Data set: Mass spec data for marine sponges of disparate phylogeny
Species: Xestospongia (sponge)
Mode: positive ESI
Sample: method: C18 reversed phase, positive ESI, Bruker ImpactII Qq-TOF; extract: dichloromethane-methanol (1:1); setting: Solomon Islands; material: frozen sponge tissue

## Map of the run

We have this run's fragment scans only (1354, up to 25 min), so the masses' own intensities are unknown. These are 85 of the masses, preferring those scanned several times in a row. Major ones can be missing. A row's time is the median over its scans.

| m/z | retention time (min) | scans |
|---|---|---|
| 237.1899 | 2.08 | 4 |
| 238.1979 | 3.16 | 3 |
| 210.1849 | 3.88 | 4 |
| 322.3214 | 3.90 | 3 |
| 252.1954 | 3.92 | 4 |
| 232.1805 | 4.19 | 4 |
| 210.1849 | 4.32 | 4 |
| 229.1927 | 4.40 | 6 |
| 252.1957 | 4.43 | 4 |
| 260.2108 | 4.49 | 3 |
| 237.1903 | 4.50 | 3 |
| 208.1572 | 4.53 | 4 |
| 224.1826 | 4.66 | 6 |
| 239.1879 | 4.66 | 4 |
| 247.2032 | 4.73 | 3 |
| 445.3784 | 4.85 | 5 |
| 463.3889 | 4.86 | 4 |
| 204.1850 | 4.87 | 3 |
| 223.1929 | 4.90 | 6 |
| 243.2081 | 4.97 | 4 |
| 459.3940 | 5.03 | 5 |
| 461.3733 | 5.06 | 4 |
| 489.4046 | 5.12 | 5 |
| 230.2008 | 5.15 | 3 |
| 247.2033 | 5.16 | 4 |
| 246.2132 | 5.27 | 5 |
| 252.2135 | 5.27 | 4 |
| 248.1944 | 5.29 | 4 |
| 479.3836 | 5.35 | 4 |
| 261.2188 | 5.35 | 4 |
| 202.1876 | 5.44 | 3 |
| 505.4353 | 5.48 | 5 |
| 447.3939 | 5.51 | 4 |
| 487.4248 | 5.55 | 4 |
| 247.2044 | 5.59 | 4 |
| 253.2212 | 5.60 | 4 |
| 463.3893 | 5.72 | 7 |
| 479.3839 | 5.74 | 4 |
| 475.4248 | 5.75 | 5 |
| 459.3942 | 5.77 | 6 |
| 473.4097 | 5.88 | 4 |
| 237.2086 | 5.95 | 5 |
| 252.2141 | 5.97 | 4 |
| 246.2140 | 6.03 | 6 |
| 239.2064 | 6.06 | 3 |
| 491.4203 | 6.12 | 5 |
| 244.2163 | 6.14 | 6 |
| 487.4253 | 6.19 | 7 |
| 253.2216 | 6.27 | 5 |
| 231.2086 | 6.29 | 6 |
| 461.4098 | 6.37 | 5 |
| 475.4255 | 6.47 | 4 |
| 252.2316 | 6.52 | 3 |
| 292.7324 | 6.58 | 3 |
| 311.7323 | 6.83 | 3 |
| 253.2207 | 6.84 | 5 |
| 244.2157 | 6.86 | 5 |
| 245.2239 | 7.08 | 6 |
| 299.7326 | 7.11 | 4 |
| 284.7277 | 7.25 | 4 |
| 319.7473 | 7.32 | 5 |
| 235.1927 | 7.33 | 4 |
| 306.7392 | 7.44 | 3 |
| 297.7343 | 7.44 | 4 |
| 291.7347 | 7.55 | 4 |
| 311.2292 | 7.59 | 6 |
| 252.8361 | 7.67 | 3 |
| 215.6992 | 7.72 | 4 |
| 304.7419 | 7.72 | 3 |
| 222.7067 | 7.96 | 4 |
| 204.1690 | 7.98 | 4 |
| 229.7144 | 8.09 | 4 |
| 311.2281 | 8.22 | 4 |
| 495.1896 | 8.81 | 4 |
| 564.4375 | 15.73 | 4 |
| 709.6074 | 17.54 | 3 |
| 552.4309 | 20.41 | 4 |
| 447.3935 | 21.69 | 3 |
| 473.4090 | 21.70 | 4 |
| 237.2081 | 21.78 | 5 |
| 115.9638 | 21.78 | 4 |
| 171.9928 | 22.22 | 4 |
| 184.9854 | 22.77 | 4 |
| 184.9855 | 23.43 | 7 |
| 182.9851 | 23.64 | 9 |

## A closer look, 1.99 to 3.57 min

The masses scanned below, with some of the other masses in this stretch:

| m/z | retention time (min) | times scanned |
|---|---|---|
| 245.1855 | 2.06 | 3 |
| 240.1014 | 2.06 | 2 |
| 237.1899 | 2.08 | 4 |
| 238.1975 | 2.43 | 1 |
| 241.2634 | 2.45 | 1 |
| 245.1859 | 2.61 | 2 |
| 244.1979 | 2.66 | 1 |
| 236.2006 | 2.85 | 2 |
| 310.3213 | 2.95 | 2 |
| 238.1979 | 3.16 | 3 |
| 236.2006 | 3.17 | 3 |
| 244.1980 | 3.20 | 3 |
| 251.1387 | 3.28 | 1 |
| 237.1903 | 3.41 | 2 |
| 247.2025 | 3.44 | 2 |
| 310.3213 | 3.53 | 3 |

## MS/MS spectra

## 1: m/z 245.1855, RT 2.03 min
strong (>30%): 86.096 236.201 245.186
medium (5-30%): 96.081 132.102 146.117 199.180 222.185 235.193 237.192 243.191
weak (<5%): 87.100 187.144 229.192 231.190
C12H25N2O3+; most likely C12H24N2O3 as [M+H]+. No structure assigned.
Peaks: 86.096 C5H12N+ (loss of C7H13NO3); 96.081 C6H10N+ (loss of C6H15NO3); 132.102 C6H14NO2+ (loss of C6H11NO); 146.117 C7H16NO2+ (loss of C5H9NO); 199.180 C11H23N2O+ (loss of CH2O2); 245.186 C12H25N2O3+ (precursor)
Candidates for C12H24N2O3 [M+H]+, with the chance of each: 0.07 H-Leu-Ile-OH, CCC(C)C(NC(=O)C(N)CC(C)C)C(=O)O; 0.05 H-Ile-Leu-OH, CCC(C)C(N)C(=O)NC(CC(C)C)C(=O)O; 0.05 Leucylleucine, CC(C)CC(N)C(=O)NC(CC(C)C)C(=O)O; 0.83 none of these

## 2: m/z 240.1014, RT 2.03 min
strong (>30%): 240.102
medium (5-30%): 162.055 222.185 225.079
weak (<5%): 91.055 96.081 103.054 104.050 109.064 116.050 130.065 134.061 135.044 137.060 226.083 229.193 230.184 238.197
Neutral losses: C6H6 to 162.055. Low-mass fragments fit 130.065 C9H8N+, 116.050 C8H6N+, 104.050 C7H6N+, 103.054 C8H7+, 96.081 C6H10N+, 91.055 C7H7+. Formula: undetermined. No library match.

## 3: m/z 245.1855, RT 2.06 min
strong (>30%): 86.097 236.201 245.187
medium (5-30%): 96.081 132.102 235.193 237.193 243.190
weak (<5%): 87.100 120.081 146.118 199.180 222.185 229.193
C12H25N2O3+; most likely C12H24N2O3 as [M+H]+. No structure assigned. Likely class: Carboxylic acids and derivatives.
Peaks: 86.097 C5H12N+ (loss of C7H13NO3); 96.081 C6H10N+ (loss of C6H15NO3); 132.102 C6H14NO2+ (loss of C6H11NO); 146.118 C7H16NO2+ (loss of C5H9NO); 199.180 C11H23N2O+ (loss of CH2O2); 245.187 C12H25N2O3+ (precursor)
Candidates for C12H24N2O3 [M+H]+, with the chance of each: 0.09 H-Leu-Ile-OH, CCC(C)C(NC(=O)C(N)CC(C)C)C(=O)O; 0.09 Leucylleucine, CC(C)CC(N)C(=O)NC(CC(C)C)C(=O)O; 0.07 H-Ile-Leu-OH, CCC(C)C(N)C(=O)NC(CC(C)C)C(=O)O; 0.75 none of these

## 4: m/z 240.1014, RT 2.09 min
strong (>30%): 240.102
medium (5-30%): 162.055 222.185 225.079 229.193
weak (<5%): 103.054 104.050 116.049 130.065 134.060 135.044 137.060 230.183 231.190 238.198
Neutral losses: C6H6 to 162.055. Low-mass fragments fit 130.065 C9H8N+, 104.050 C7H6N+, 103.054 C8H7+. Possible markers: 130.065 (indole methylene). Formula: undetermined. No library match.

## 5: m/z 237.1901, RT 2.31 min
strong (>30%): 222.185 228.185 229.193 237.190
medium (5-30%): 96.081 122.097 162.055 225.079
Formula: undetermined. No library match.

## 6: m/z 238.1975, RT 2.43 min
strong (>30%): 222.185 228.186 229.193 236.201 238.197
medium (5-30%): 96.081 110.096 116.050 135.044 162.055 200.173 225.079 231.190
Formula: undetermined. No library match.

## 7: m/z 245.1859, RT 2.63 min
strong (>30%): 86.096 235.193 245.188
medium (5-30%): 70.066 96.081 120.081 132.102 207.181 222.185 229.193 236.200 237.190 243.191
C12H25N2O3+; most likely C12H24N2O3 as [M+H]+. No structure assigned.

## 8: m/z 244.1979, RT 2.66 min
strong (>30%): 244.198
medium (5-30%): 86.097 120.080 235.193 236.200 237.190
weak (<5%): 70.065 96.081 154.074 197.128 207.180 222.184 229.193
Formula: undetermined. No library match.

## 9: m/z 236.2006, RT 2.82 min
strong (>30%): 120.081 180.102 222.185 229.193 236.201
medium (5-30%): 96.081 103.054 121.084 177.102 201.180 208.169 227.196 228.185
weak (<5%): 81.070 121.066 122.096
Best ion formula, uncertain: C15H26NO+. This spectrum alone may not be enough to confirm it.
Peaks: 81.070 C6H9+ (loss of C9H17NO); 96.081 C6H10N+ (loss of C9H16O); 103.054 C8H7+; 120.081 C8H10N+ (loss of C7H16O); 121.066 C8H9O+ (loss of C7H17N); 122.096 C8H12N+ (loss of C7H14O); 208.169 C13H22NO+ (loss of C2H4); 222.185 C14H24NO+ (loss of CH2); 236.201 C15H26NO+ (precursor)

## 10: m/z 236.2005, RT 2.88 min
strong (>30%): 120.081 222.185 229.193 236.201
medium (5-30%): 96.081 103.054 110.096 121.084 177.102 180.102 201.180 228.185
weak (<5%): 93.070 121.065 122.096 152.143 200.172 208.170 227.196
Best ion formula, uncertain: C15H26NO+. This spectrum alone may not be enough to confirm it.
Peaks: 93.070 C7H9+ (loss of C8H17NO); 96.081 C6H10N+ (loss of C9H16O); 103.054 C8H7+; 110.096 C7H12N+ (loss of C8H14O); 120.081 C8H10N+ (loss of C7H16O); 152.143 C10H18N+ (loss of C5H8O); 208.170 C13H22NO+ (loss of C2H4); 222.185 C14H24NO+ (loss of CH2); 236.201 C15H26NO+ (precursor)

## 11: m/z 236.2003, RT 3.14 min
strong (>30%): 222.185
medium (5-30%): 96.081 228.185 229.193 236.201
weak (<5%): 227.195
Best ion formula, uncertain: C15H26NO+. This scan alone may not settle the call.
Peaks: 96.081 C6H10N+ (loss of C9H16O); 222.185 C14H24NO+ (loss of CH2); 236.201 C15H26NO+ (precursor)

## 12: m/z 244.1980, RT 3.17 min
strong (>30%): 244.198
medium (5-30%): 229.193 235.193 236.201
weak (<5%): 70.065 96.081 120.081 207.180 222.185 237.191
Formula: undetermined. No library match.

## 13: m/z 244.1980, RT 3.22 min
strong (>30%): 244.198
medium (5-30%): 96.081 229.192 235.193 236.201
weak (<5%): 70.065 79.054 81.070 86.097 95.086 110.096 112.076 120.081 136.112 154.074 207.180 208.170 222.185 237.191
Formula: undetermined. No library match.

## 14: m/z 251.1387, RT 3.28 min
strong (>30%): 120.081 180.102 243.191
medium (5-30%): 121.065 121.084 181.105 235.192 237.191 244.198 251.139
C13H19N2O3+; most likely C13H18N2O3 as [M+H]+. No structure assigned.
Peaks: 120.081 C8H10N+ (loss of C5H9NO3); 121.065 C8H9O+ (loss of C5H10N2O2); 180.102 C10H14NO2+ (loss of C3H5NO); 251.139 C13H19N2O3+ (precursor)
Candidates for C13H18N2O3 [M+H]+, with the chance of each: 0.39 COC(=O)C(Cc1ccccc1)NC(=O)C(C)N; 0.61 none of these

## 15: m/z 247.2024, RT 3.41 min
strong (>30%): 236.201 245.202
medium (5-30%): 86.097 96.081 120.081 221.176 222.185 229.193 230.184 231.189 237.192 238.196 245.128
Neutral losses: H2O to 229.193. Low-mass fragments fit 86.097 C5H12N+. Formula: undetermined. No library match.

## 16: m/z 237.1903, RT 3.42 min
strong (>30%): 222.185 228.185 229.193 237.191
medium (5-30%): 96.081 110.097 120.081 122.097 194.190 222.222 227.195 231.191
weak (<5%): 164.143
Formula: undetermined. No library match.

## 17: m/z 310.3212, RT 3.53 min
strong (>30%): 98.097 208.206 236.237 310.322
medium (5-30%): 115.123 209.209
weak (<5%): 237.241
C19H40N3+; most likely C19H39N3 as [M+H]+. No structure assigned.
Peaks: 98.097 C6H12N+; 115.123 C6H15N2+ (loss of C13H25N); 208.206 C14H26N+ (loss of C5H14N2); 236.237 C16H30N+ (loss of C3H10N2); 310.322 C19H40N3+ (precursor)

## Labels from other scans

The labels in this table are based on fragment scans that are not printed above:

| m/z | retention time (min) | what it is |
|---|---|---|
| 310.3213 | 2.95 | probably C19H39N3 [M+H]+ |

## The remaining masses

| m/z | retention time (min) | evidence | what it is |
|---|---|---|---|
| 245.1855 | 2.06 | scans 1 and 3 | probably C12H24N2O3 [M+H]+ |
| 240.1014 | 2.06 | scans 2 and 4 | unassigned |
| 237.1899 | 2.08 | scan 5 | unassigned |
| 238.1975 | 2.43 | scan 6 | unassigned |
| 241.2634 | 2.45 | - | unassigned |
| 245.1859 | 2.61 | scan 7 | probably C12H24N2O3 [M+H]+ |
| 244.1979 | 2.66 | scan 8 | unassigned |
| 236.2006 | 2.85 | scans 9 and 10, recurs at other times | tentatively C15H26NO+ (perhaps background, or a peak's tail) |
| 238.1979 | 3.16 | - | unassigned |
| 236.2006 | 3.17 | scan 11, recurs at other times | tentatively C15H26NO+ (perhaps background, or a peak's tail) |
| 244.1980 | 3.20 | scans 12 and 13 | unassigned |
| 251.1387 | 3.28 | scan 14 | probably C13H18N2O3 [M+H]+ |
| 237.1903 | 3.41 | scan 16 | unassigned |
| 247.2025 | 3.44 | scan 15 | unassigned |
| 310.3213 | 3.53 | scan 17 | probably C19H39N3 [M+H]+ |